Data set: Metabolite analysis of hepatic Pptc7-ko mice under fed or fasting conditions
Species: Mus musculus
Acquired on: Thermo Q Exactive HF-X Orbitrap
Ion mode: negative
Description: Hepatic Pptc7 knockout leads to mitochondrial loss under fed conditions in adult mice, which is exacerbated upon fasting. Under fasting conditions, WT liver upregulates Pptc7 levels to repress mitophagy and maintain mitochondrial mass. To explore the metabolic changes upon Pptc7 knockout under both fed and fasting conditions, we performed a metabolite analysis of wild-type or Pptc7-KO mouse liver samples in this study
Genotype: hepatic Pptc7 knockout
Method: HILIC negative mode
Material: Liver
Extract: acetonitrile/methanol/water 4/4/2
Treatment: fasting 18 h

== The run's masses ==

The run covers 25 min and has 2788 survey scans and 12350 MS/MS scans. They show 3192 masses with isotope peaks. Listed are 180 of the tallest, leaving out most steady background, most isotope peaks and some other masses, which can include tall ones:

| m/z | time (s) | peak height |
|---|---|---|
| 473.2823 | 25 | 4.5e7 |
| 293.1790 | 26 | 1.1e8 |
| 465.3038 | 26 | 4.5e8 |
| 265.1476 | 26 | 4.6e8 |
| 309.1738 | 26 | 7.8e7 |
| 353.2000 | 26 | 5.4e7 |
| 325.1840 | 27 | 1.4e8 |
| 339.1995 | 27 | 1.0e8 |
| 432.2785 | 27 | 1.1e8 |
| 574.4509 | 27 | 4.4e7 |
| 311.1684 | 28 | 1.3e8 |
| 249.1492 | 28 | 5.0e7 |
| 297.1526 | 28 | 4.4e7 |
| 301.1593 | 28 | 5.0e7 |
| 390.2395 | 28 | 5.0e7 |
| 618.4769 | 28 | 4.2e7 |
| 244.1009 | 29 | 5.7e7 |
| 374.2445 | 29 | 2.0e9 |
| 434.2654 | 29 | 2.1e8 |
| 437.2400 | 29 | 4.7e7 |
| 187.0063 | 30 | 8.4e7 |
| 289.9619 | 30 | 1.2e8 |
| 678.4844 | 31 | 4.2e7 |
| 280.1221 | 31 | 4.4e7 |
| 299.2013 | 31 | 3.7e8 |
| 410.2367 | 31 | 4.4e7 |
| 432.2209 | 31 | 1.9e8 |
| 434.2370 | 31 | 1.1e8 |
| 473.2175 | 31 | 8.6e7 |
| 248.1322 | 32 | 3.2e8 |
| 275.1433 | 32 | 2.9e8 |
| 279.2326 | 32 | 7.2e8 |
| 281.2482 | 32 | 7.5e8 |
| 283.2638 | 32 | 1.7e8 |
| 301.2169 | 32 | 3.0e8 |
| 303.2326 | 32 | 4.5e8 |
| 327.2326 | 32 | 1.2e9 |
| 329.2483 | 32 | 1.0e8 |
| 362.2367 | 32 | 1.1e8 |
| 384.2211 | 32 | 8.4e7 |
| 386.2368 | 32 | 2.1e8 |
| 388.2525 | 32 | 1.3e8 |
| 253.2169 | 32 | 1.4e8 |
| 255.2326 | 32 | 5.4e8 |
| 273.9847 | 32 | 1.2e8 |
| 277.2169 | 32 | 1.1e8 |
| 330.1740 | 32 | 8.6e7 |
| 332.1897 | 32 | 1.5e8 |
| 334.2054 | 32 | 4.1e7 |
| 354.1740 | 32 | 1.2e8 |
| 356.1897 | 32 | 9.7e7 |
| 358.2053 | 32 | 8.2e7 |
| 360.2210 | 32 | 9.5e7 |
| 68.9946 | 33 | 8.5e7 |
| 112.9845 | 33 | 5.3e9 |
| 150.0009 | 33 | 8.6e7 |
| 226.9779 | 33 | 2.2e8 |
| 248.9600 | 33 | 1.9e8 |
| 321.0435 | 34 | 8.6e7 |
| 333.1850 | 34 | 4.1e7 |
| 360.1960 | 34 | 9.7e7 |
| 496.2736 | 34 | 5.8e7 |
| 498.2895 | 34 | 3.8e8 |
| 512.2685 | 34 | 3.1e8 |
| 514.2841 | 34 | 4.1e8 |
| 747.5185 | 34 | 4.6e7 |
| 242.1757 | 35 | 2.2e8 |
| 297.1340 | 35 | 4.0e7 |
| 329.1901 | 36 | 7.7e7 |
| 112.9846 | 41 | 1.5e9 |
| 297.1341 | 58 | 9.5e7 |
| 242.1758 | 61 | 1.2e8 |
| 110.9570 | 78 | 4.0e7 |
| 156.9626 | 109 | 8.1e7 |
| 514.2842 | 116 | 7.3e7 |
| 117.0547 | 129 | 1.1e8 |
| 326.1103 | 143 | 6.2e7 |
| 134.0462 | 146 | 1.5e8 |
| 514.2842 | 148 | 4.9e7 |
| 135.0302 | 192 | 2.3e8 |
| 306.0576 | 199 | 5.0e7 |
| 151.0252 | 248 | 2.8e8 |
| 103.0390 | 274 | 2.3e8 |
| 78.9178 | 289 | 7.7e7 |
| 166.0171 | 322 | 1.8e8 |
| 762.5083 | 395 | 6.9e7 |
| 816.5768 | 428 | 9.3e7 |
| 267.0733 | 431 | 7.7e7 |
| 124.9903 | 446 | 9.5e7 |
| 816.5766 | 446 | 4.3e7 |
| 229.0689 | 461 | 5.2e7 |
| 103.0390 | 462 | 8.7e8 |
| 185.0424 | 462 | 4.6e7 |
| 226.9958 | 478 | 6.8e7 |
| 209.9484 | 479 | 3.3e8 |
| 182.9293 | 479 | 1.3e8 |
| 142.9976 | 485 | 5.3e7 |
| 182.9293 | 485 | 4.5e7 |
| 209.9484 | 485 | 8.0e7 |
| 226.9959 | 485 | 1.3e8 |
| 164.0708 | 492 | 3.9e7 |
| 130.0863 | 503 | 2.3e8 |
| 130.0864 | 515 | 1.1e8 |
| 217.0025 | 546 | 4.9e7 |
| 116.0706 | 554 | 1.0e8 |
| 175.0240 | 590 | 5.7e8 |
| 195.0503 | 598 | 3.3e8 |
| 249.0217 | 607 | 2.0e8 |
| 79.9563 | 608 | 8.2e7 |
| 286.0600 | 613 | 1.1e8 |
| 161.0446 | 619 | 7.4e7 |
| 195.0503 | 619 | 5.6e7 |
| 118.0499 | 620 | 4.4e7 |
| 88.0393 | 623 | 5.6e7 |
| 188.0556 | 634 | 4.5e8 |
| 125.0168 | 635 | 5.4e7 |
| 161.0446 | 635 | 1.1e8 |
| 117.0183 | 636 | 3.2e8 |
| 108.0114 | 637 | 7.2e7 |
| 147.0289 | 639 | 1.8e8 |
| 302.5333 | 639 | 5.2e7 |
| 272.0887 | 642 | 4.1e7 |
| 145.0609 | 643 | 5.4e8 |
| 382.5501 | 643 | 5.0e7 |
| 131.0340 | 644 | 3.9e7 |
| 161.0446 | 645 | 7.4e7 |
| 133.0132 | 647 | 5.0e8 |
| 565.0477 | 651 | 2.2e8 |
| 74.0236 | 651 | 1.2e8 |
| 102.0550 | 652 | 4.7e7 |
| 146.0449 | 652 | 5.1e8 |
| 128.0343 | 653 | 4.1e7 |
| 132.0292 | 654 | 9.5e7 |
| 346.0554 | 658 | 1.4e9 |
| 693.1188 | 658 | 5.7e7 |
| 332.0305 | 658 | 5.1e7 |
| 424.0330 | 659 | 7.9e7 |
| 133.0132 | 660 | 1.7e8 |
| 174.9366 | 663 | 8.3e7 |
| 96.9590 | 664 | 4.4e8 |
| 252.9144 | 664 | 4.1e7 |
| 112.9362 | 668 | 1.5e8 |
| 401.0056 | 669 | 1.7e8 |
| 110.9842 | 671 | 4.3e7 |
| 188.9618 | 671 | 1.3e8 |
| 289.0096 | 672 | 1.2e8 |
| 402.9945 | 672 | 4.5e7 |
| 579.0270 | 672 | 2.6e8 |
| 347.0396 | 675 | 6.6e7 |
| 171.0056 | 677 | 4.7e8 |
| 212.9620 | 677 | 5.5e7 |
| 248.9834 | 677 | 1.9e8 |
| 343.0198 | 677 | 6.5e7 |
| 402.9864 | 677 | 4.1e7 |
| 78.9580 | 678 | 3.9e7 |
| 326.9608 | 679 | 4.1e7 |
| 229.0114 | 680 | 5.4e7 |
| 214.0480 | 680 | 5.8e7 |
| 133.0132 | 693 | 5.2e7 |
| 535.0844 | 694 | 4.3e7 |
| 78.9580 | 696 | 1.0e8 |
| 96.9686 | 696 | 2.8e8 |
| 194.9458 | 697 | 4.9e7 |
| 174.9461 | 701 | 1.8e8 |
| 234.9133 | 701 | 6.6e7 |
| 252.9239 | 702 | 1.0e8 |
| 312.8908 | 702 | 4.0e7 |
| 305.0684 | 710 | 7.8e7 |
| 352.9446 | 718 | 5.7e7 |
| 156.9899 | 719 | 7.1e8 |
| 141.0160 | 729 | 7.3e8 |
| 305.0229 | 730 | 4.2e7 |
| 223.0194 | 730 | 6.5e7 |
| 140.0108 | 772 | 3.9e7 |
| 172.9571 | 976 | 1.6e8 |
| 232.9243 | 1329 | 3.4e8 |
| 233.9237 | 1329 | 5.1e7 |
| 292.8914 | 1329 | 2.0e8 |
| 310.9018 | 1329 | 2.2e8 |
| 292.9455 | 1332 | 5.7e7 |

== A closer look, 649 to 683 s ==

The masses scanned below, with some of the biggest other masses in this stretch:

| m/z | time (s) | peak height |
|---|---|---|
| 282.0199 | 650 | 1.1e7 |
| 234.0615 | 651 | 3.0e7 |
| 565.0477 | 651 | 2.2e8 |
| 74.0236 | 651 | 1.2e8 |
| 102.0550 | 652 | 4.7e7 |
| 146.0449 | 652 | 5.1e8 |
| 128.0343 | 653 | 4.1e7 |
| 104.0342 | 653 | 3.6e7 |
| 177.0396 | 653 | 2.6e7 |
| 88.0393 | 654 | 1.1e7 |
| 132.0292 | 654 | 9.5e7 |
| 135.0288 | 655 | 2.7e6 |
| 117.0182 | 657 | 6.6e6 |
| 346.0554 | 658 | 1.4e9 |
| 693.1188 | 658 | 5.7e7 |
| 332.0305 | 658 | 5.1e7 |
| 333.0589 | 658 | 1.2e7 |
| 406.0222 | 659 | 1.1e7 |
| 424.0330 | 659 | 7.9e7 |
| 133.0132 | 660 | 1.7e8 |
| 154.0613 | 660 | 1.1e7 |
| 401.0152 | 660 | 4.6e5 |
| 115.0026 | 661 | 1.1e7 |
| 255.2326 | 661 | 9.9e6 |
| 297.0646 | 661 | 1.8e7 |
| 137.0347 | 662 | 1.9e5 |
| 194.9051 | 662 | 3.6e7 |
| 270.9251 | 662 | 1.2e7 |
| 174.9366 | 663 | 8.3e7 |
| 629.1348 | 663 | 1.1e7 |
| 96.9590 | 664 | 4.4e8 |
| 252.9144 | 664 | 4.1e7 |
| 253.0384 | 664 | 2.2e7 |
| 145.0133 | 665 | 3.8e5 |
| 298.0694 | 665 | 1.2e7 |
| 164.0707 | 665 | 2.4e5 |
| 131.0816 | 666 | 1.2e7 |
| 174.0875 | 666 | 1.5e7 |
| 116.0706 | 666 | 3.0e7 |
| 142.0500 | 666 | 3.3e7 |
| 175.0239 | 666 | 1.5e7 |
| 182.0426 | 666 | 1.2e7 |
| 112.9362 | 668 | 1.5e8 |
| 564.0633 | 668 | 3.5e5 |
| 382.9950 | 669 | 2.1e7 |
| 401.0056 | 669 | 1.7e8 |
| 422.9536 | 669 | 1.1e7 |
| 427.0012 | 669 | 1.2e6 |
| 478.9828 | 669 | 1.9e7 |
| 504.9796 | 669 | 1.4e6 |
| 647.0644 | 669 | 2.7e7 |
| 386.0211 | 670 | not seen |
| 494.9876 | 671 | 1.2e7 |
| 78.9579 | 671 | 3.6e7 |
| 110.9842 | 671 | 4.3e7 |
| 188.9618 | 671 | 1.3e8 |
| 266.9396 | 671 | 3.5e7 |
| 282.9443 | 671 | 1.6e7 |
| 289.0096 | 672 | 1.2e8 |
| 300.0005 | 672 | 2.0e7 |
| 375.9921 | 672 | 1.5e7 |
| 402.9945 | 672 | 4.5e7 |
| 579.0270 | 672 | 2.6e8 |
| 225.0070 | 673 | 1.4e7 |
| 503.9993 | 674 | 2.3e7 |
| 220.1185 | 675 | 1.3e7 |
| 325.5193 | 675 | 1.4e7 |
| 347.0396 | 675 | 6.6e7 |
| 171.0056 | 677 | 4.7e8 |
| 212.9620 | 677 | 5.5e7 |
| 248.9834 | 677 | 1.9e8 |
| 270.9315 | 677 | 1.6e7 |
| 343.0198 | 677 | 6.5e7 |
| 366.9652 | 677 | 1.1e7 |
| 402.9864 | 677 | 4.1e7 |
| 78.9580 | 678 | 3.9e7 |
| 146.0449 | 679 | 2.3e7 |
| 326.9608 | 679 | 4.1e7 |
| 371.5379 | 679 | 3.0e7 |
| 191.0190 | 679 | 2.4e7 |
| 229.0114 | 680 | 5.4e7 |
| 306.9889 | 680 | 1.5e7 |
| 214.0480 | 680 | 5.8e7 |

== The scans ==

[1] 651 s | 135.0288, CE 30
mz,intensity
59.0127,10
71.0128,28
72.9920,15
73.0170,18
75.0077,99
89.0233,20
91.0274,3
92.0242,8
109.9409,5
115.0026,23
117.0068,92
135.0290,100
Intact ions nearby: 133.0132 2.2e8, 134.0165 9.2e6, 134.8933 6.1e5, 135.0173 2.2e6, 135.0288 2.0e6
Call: Composition C4H7O5-; not identified further. Confidence 1.00. Likely class: Organooxygen compounds.
Peaks:
  59.0127 = C2H3O2- (C2H4O3 lost)
  71.0128 = C3H3O2- (CH2O2 + H2O lost)
  72.9920 = C2HO3- (C2H6O2 lost)
  75.0077 = C2H3O3- (C2H4O2 lost)
  89.0233 = C3H5O3- (CH2O2 lost)
  135.0290 = C4H7O5- precursor

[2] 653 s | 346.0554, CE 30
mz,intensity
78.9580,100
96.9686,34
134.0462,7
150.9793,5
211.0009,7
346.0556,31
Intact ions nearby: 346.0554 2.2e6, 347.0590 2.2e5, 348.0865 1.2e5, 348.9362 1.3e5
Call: Level 2: adenosine 5'-monophosphate | C10H14N5O7P | [M-H]- | C1(COP(=O)(O)O)OC(n2cnc3c(N)ncnc32)C(O)C1O The spectrum does not separate it from 3'-AMP (Nc1ncnc2c1ncn2C1OC(CO)C(OP(=O)(O)O)C1O). Compound class: Purine nucleotides.
Peaks:
  78.9580 = O3P-
  96.9686 = H2O4P-
  134.0462 = C5H4N5-
  150.9793 = C3H4O5P-
  346.0556 = C10H13N5O7P- precursor

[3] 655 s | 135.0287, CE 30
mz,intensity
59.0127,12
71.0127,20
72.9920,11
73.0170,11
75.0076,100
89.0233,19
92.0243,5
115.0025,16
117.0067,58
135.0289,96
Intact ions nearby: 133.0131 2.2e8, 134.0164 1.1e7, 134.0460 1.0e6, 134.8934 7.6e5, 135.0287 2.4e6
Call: Composition C4H7O5-; not identified further. Confidence 1.00. Likely class: Organooxygen compounds.
Peaks:
  59.0127 = C2H3O2- (C2H4O3 lost)
  71.0127 = C3H3O2- (CH2O2 + H2O lost)
  72.9920 = C2HO3- (C2H6O2 lost)
  75.0076 = C2H3O3- (C2H4O2 lost)
  89.0233 = C3H5O3- (CH2O2 lost)
  135.0289 = C4H7O5- precursor

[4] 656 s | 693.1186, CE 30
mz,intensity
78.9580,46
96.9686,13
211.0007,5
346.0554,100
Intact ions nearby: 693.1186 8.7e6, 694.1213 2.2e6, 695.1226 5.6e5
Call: Appears at about the same time as scan 2, and together they fit one molecule, C10H14N5O7P, as [M-H]- there and [2M-H]- here. That would make the ion C20H27N10O14P2-.
Peaks:
  78.9580 = O3P-
  96.9686 = H2O4P-

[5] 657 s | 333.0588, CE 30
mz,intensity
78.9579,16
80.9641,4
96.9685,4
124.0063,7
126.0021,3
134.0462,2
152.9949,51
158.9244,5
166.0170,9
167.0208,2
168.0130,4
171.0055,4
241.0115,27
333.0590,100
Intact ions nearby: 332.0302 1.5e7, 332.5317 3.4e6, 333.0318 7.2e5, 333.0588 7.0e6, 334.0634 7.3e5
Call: C9H18O11P-; most likely C9H19O11P as [M-H]-. No structure assigned. Confidence 0.96.
Chance of each structure for C9H19O11P [M-H]-:
  Glycerylphosphoinositol, O=P(O)(OCC(O)CO)OC1C(O)C(O)C(O)C(O)C1O 0.49
  O=P(O)(OCC(O)CO)OC1OC(CO)C(O)C(O)C1O 0.07
  O=P(O)(OC(CO)CO)OC1C(O)C(O)C(O)C(O)C1O (in silico) 0.03
  other 0.41
Peaks:
  78.9579 = O3P-
  96.9685 = H2O4P-
  152.9949 = C3H6O5P-
  171.0055 = C3H8O6P-
  241.0115 = C6H10O8P- (C3H8O3 lost)
  333.0590 = C9H18O11P- precursor

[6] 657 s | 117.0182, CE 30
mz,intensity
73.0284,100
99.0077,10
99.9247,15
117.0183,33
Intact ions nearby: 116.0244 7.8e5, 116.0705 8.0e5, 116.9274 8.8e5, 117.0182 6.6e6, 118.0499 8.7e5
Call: Composition C4H5O4-; not identified further. Confidence 1.00.
Peaks:
  73.0284 = C3H5O2- (CO2 lost)
  99.0077 = C4H3O3- (H2O lost)
  117.0183 = C4H5O4- precursor

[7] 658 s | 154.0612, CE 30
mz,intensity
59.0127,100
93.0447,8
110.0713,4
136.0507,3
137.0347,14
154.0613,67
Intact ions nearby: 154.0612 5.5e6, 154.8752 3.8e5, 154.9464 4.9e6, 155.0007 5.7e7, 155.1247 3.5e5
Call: [M-H]- of C6H9N3O2: histidine, NC(Cc1c[nH]cn1)C(=O)O. Confidence 0.95. Likely class: Carboxylic acids and derivatives.
Chance of each structure for C6H9N3O2 [M-H]-:
  histidine, NC(Cc1c[nH]cn1)C(=O)O 0.95
  other 0.05
Peaks:
  59.0127 = C2H3O2- acetate or sugar cross-ring ion
  93.0447 = C5H5N2- (CH3NO2 lost)
  110.0713 = C5H8N3- (CO2 lost)
  137.0347 = C6H5N2O2- (NH3 lost)
  154.0613 = C6H8N3O2- precursor

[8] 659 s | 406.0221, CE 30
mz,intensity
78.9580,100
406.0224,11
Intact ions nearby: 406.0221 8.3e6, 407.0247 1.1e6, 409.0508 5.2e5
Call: Tentative composition C11H13N5O8PS-. This ion alone may not settle the call. Confidence 0.72.
Peaks:
  78.9580 = O3P-
  406.0224 = C11H13N5O8PS- precursor

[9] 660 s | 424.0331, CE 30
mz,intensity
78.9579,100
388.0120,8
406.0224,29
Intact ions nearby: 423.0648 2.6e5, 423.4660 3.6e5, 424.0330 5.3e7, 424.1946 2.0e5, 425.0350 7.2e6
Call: C11H15N5O9PS-; most likely C11H16N5O9PS as [M-H]-. No structure assigned. Confidence 0.73.
Chance of each structure for C11H16N5O9PS [M-H]-:
  Nc1ncnc2c1ncn2C1OC(COP(=O)(O)CS(=O)(=O)O)C(O)C1O 0.21
  Nc1ncnc2c1ncn2C1OC(COS(=O)(=O)CP(=O)(O)O)C(O)C1O (in silico) 0.03
  other 0.76
Peaks:
  78.9579 = O3P-
  406.0224 = C11H13N5O8PS- (H2O lost)

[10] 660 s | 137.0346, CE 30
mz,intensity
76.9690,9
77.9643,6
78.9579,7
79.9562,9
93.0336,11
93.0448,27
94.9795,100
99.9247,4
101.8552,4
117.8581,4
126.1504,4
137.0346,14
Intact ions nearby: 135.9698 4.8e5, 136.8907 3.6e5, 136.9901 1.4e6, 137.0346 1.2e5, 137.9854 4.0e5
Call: Appears at about the same time as scan 7, which has this ion among its fragments, so it may be a piece formed before the scan. Without that clue: Composition C6H5N2O2-; not identified further. Possibly formed in the source. The spectrum may be mixed.

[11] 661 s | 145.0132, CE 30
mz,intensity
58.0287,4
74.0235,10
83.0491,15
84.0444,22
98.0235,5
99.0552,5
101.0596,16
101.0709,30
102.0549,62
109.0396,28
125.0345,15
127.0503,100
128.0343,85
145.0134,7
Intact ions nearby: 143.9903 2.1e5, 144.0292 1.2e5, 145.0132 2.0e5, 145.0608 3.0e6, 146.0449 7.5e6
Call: Unknown. The spectrum may be mixed.

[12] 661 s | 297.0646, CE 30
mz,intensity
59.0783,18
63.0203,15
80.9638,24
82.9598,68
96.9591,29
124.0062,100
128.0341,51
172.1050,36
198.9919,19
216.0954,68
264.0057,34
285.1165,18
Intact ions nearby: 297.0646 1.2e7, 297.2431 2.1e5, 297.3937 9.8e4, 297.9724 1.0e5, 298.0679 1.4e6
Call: Composition C10H17O8S-; not identified further. A better scan would help confirm this. Some main peaks are unassigned, so the spectrum may be mixed.

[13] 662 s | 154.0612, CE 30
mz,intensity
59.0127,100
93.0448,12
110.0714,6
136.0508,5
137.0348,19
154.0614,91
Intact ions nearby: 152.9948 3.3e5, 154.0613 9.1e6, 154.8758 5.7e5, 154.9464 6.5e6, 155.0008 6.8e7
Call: Likely histidine, NC(Cc1c[nH]cn1)C(=O)O or a close isomer (C6H9N3O2, [M-H]-). Confidence 0.80. Likely class: Carboxylic acids and derivatives.
Chance of each structure for C6H9N3O2 [M-H]-:
  histidine, NC(Cc1c[nH]cn1)C(=O)O 0.46
  other 0.54
Peaks:
  59.0127 = C2H3O2- (C4H5N3 lost)
  93.0448 = C5H5N2- (CH3NO2 lost)
  110.0714 = C5H8N3- (CO2 lost)
  136.0508 = C6H6N3O- (H2O lost)
  137.0348 = C6H5N2O2- (NH3 lost)
  154.0614 = C6H8N3O2- precursor

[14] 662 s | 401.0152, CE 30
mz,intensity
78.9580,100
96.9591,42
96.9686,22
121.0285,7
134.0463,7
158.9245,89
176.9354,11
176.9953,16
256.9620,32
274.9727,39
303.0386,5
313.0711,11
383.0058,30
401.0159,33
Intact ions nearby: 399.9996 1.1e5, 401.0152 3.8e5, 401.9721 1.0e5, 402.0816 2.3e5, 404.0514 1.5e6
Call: Level 2: TDP | C10H16N2O11P2 | [M-H]- | Cc1cn(C2CC(O)C(COP(=O)(O)OP(=O)(O)O)O2)c(=O)[nH]c1=O No standard was run, so an isomer is possible. Belongs to Nucleosides, nucleotides, and analogues > Pyrimidine nucleotides.
Peaks:
  78.9580 = O3P- metaphosphate
  96.9686 = H2O4P- dihydrogen phosphate
  176.9953 = C5H6O5P-
  256.9620 = C8H5NO5P2-•
  274.9727 = C8H7NO6P2-•
  401.0159 = C10H15N2O11P2- precursor

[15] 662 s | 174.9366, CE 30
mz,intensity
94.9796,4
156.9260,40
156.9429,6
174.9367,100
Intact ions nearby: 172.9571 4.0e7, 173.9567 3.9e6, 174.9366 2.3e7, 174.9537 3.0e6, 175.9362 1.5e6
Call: Likely inorganic or metal-containing ion. Confidence 0.80.

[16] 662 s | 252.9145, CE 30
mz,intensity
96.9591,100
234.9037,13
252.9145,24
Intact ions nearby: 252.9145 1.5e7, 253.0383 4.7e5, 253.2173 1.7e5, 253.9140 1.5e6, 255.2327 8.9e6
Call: Likely inorganic or metal-containing ion. Confidence 0.80.

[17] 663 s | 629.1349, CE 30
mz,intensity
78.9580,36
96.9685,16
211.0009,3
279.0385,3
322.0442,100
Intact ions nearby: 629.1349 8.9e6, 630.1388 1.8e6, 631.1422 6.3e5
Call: Formula candidates: C20H30N4O17P-, score 0.43.

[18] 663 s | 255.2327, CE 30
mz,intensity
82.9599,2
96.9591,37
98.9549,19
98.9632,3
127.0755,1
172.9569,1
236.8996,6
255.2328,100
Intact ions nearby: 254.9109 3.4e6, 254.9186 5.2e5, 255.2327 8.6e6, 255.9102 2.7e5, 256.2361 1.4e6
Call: Tentative composition C16H31O2-.

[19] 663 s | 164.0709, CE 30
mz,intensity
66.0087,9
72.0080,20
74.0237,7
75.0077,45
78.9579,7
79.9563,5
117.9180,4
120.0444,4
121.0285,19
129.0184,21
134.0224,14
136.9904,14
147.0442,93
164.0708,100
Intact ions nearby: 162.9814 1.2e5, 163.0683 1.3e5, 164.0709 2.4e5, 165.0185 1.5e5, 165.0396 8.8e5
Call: C9H10NO2-; most likely C9H11NO2 as [M-H]-. No structure assigned. Confidence 0.87.
Chance of each structure for C9H11NO2 [M-H]-:
  Phenylalanine, NC(Cc1ccccc1)C(=O)O 0.23
  other 0.77
Peaks:
  72.0080 = C2H2NO2- (C7H8 lost)
  74.0237 = C2H4NO2- (C7H6 lost)
  120.0444 = C7H6NO- (C2H4O lost)
  121.0285 = C7H5O2- (C2H5N lost)
  147.0442 = C9H7O2- (NH3 lost)
  164.0708 = C9H10NO2- precursor

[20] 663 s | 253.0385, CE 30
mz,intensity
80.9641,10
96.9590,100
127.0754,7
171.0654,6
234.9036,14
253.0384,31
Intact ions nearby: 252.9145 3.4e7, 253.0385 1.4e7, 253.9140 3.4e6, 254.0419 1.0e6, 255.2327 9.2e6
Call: C8H13O7S-; most likely C8H14O7S as [M-H]-. No structure assigned. Confidence 0.99.
Peaks:
  80.9641 = HO3S-
  96.9590 = HO4S-
  127.0754 = C7H11O2-
  171.0654 = C8H11O4- (H2O3S lost)
  253.0384 = C8H13O7S- precursor

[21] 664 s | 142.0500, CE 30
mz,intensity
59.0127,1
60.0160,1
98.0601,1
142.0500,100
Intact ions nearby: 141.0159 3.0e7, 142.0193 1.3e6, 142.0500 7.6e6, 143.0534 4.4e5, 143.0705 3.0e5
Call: Tentative composition C6H8NO3-. Confidence 0.89.
Peaks:
  59.0127 = C2H3O2- (C4H5NO lost)
  98.0601 = C5H8NO- (CO2 lost)
  142.0500 = C6H8NO3- precursor

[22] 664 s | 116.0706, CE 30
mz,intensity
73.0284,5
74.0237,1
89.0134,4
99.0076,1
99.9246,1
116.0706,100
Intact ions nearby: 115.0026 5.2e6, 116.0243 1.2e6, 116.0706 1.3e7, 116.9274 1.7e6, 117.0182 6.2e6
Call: Composition C5H10NO2-; not identified further.

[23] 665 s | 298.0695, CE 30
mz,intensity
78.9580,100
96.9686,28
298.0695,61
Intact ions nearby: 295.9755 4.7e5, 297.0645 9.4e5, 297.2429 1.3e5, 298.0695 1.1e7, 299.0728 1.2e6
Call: Composition C9H17NO8P-; not identified further. Confidence 1.00. Likely class: Carboxylic acids and derivatives.
Peaks:
  78.9580 = O3P-
  96.9686 = H2O4P-
  298.0695 = C9H17NO8P- precursor

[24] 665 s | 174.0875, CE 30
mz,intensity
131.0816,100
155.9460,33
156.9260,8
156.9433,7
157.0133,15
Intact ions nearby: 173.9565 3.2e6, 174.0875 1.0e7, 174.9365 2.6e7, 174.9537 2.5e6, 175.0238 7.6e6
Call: [M-H]- of C6H13N3O3, probably Citrulline, NC(=O)NCCCC(N)C(=O)O. Confidence 0.73. Likely class: Carboxylic acids and derivatives.
Chance of each structure for C6H13N3O3 [M-H]-:
  Citrulline, NC(=O)NCCCC(N)C(=O)O 0.73
  other 0.27
Peaks:
  131.0816 = C5H11N2O2- (HNCO lost)

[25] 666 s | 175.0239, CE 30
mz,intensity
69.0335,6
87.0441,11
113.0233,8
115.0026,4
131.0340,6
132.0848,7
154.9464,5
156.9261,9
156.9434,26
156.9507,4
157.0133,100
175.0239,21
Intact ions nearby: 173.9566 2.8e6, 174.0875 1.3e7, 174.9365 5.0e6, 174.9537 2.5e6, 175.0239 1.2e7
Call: Level 3: C6H8O6 | [M-H]- | Tricarballylic acid or isomer | C(=O)(O)CC(CC(=O)O)C(=O)O. Compound class: Carboxylic acids and derivatives.
Peaks:
  69.0335 = C4H5O-
  87.0441 = C4H7O2- (C2O4 lost)
  113.0233 = C5H5O3- (CH2O3 lost)
  131.0340 = C5H7O4- (CO2 lost)
  157.0133 = C6H5O5- (H2O lost)
  175.0239 = C6H7O6- precursor

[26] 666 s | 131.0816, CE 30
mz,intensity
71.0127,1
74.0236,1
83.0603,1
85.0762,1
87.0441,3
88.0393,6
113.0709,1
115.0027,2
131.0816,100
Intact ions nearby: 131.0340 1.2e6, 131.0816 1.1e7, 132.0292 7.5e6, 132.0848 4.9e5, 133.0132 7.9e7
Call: Elutes with scan 24, which has this ion among its fragments, so it may be a piece broken off in the ion source. Without that clue: Composition C5H11N2O2-; not identified further. Confidence 0.92.
Peaks:
  71.0127 = C3H3O2- (C2H8N2 lost)
  74.0236 = C2H4NO2- (C3H7N lost)
  83.0603 = C4H7N2- (CH4O2 lost)
  85.0762 = C4H9N2- (CH2O2 lost)
  87.0441 = C4H7O2- (CH4N2 lost)
  88.0393 = C3H6NO2- (C2H5N lost)
  113.0709 = C5H9N2O- (H2O lost)
  131.0816 = C5H11N2O2- precursor

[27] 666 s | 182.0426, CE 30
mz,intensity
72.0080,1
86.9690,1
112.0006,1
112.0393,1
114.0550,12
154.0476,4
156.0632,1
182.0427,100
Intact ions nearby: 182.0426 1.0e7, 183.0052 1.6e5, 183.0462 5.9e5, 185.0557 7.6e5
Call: C6H9NNaO4-; most likely C6H11NO4 as [M+Na-2H]-. No structure assigned. This ion alone may not settle the call. Confidence 0.81.
Peaks:
  72.0080 = C2H2NO2-
  112.0006 = C2H3NNaO3- (C4H6O lost)
  112.0393 = C5H6NO2- (CH3NaO2 lost)
  114.0550 = C5H8NO2- (CHNaO2 lost)
  154.0476 = C5H9NNaO3- (CO lost)
  182.0427 = C6H9NNaO4- precursor

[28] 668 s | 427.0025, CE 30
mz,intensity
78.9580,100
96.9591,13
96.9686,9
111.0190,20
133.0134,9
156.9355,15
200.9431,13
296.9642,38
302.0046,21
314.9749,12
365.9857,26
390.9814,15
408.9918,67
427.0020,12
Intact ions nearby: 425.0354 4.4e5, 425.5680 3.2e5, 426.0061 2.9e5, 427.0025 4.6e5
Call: Likely inorganic or metal-containing ion. Confidence 0.80.

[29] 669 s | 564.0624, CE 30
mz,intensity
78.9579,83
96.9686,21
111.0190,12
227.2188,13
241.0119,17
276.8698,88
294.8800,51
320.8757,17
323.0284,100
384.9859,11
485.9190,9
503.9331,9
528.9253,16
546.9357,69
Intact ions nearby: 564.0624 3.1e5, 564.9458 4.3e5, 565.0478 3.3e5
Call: [M-H]- of C15H25N3O16P2; a weak lead is NC1C(CO)OC(OP(=O)(O)OP(=O)(O)OCC2OC(n3ccc(=O)[nH]c3=O)C(O)C2O)C(O)C1O or something close to it. Some main peaks are unassigned, so the spectrum may be mixed.

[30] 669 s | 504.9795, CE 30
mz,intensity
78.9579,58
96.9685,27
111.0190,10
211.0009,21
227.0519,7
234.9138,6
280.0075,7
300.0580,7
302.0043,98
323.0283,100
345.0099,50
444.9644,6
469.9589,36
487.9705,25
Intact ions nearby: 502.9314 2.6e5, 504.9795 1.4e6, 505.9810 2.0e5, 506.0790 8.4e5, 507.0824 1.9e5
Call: Likely inorganic or metal-containing ion. A better scan would help confirm this. Confidence 0.78.

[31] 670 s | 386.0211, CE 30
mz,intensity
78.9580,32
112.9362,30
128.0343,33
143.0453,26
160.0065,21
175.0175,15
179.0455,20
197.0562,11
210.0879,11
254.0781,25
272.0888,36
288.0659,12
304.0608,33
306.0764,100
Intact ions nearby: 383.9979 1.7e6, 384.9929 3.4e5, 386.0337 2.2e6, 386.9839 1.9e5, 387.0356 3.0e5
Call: No annotation.

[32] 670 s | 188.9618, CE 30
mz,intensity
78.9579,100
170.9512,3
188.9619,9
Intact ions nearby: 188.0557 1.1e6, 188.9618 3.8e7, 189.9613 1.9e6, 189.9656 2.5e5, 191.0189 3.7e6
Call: Tentative composition C2H6O6PS-. Confidence 0.69.
Chance of each structure for C2H7O6PS [M-H]-:
  methoxysulfonylmethylphosphonic acid, COS(=O)(=O)CP(=O)(O)O 0.18
  COP(=O)(O)CS(=O)(=O)O (in silico) 0.06
  other 0.76
Peaks:
  78.9579 = O3P-
  188.9619 = C2H6O6PS- precursor

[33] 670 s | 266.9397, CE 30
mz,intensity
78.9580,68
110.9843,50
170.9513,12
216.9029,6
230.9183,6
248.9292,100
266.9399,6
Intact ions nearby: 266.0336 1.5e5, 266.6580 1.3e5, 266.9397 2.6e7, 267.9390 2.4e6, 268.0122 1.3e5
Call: Likely inorganic or metal-containing ion. Confidence 0.80.

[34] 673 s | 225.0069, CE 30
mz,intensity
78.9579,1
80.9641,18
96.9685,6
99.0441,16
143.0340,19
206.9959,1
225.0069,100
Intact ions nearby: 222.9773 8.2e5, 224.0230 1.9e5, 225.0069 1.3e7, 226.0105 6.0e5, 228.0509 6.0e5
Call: Composition C6H9O7S-; not identified further. Confidence 0.95.
Peaks:
  80.9641 = HO3S-
  99.0441 = C5H7O2-
  143.0340 = C6H7O4- (H2O3S lost)
  225.0069 = C6H9O7S- precursor

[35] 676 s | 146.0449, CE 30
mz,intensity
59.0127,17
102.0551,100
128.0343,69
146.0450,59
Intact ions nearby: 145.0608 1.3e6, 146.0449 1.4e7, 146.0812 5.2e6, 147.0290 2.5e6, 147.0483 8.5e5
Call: [M-H]- of C5H9NO4: glutamic acid, NC(CCC(=O)O)C(=O)O. Confidence 0.95. Likely class: Carboxylic acids and derivatives.
Chance of each structure for C5H9NO4 [M-H]-:
  glutamic acid, NC(CCC(=O)O)C(=O)O 0.95
  other 0.05
Peaks:
  59.0127 = C2H3O2- acetate or sugar cross-ring ion
  102.0551 = C4H8NO2- (CO2 lost)
  128.0343 = C5H6NO3- (H2O lost)
  146.0450 = C5H8NO4- precursor

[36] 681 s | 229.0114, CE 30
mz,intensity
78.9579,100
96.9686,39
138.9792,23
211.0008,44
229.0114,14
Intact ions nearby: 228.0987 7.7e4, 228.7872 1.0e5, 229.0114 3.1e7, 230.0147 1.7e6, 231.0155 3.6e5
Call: Composition C5H10O8P-; not identified further. Confidence 1.00.
Peaks:
  78.9579 = O3P-
  96.9686 = H2O4P-
  138.9792 = C2H4O5P- (C3H6O3 lost)
  211.0008 = C5H8O7P- (H2O lost)
  229.0114 = C5H10O8P- precursor

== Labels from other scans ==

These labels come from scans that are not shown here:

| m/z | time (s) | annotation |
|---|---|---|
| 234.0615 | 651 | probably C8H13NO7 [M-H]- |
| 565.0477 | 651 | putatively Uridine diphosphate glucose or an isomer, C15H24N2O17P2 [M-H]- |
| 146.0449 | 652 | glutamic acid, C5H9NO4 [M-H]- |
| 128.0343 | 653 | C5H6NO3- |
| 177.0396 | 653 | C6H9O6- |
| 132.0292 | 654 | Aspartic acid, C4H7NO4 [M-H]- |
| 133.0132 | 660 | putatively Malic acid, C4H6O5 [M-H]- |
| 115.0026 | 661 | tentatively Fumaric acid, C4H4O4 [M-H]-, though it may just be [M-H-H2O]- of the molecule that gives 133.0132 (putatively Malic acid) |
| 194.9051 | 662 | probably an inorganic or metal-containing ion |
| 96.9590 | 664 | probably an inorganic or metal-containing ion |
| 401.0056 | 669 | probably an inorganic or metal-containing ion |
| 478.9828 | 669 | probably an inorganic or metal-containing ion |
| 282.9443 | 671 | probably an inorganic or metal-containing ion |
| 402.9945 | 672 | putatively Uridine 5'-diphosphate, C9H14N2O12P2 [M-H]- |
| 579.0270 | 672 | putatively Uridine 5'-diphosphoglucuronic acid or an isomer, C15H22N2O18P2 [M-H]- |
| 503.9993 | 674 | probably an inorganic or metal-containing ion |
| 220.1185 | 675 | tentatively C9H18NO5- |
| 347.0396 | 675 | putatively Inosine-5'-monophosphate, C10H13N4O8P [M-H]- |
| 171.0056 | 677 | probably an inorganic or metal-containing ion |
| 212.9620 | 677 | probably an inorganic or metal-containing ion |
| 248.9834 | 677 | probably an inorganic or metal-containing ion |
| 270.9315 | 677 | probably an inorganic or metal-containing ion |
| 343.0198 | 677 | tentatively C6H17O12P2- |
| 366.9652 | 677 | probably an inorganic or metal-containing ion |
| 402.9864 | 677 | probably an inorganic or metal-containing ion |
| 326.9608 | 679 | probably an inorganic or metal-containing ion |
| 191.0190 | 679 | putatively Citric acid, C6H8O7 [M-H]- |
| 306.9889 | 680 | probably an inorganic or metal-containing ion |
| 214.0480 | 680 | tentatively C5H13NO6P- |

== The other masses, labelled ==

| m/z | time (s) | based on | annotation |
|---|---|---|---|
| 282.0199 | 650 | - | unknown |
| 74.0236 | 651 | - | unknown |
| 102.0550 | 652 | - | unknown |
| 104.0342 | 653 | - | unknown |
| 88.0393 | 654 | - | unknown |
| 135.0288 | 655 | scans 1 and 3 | C4H7O5- |
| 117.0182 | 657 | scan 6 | C4H5O4- |
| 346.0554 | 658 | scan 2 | putatively adenosine 5'-monophosphate or an isomer, C10H14N5O7P [M-H]- |
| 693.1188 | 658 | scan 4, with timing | probably [2M-H]- of the molecule that gives 346.0554 (putatively adenosine 5'-monophosphate or an isomer) |
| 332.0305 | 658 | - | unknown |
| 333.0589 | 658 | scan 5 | probably C9H19O11P [M-H]- |
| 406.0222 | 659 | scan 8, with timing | probably [M-H-H2O]- of the molecule that gives 424.0330 (C11H16N5O9PS) |
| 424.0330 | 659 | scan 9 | probably C11H16N5O9PS [M-H]- |
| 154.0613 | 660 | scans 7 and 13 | histidine, C6H9N3O2 [M-H]- |
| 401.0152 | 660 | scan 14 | putatively TDP, C10H16N2O11P2 [M-H]- |
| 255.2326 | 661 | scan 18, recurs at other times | tentatively C16H31O2- (perhaps background, or a peak's tail) |
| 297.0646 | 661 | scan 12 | probably C10H17O8S- (the spectrum may be mixed) |
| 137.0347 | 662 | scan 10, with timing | C6H5N2O2-, probably an in-source fragment of the molecule that gives 154.0613 (histidine) |
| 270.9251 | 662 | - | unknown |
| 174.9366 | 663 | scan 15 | probably an inorganic or metal-containing ion |
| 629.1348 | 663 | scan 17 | unknown |
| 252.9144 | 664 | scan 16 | probably an inorganic or metal-containing ion |
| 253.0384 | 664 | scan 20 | probably C8H14O7S [M-H]- |
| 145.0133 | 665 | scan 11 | unknown |
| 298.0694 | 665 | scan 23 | C9H17NO8P- |
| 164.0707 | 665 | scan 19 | probably C9H11NO2 [M-H]- |
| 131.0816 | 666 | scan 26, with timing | C5H11N2O2-, probably an in-source fragment of the molecule that gives 174.0875 (likely Citrulline) |
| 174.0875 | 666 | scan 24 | likely Citrulline, C6H13N3O3 [M-H]- |
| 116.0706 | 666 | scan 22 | probably C5H10NO2- |
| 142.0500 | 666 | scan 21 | tentatively C6H8NO3- |
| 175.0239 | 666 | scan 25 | tentatively Tricarballylic acid or an isomer, C6H8O6 [M-H]- |
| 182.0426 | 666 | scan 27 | probably C6H11NO4 [M+Na-2H]- |
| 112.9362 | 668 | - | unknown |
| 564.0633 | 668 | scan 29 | tentatively NC1C(CO)OC(OP(=O)(O)OP(=O)(O)OCC2OC(n3ccc(=O)[nH]c3=O)C(O)C2O)C(O)C1O or an isomer, C15H25N3O16P2 [M-H]- (the spectrum may be mixed) |
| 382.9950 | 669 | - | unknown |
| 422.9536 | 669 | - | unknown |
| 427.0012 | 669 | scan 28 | probably an inorganic or metal-containing ion |
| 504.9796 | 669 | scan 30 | probably an inorganic or metal-containing ion |
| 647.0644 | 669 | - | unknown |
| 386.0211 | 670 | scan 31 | unknown |
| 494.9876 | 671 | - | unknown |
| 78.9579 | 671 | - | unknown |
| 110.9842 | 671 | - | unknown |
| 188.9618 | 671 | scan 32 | tentatively C2H6O6PS- |
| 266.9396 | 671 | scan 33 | probably an inorganic or metal-containing ion |
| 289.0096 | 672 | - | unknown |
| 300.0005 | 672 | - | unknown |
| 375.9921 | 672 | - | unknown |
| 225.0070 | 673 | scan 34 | C6H9O7S- |
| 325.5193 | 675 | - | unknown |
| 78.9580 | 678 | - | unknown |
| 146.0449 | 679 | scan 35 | glutamic acid, C5H9NO4 [M-H]- |
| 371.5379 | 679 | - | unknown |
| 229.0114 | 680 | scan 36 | C5H10O8P- |

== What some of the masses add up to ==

- At 658 s, 2 masses probably come from one molecule, putatively adenosine 5'-monophosphate or an isomer (C10H14N5O7P): 346.0554 [M-H]- and 693.1188 [2M-H]-.
- At 659 s, 2 masses probably come from one molecule, C11H16N5O9PS: 424.0330 [M-H]- and 406.0222 [M-H-H2O]-.
- At 660 s, 2 masses probably come from one molecule, histidine (C6H9N3O2): 154.0613 [M-H]- and 137.0347 fragment.
- At 666 s, 2 masses probably come from one molecule, likely Citrulline (C6H13N3O3): 174.0875 [M-H]- and 131.0816 fragment.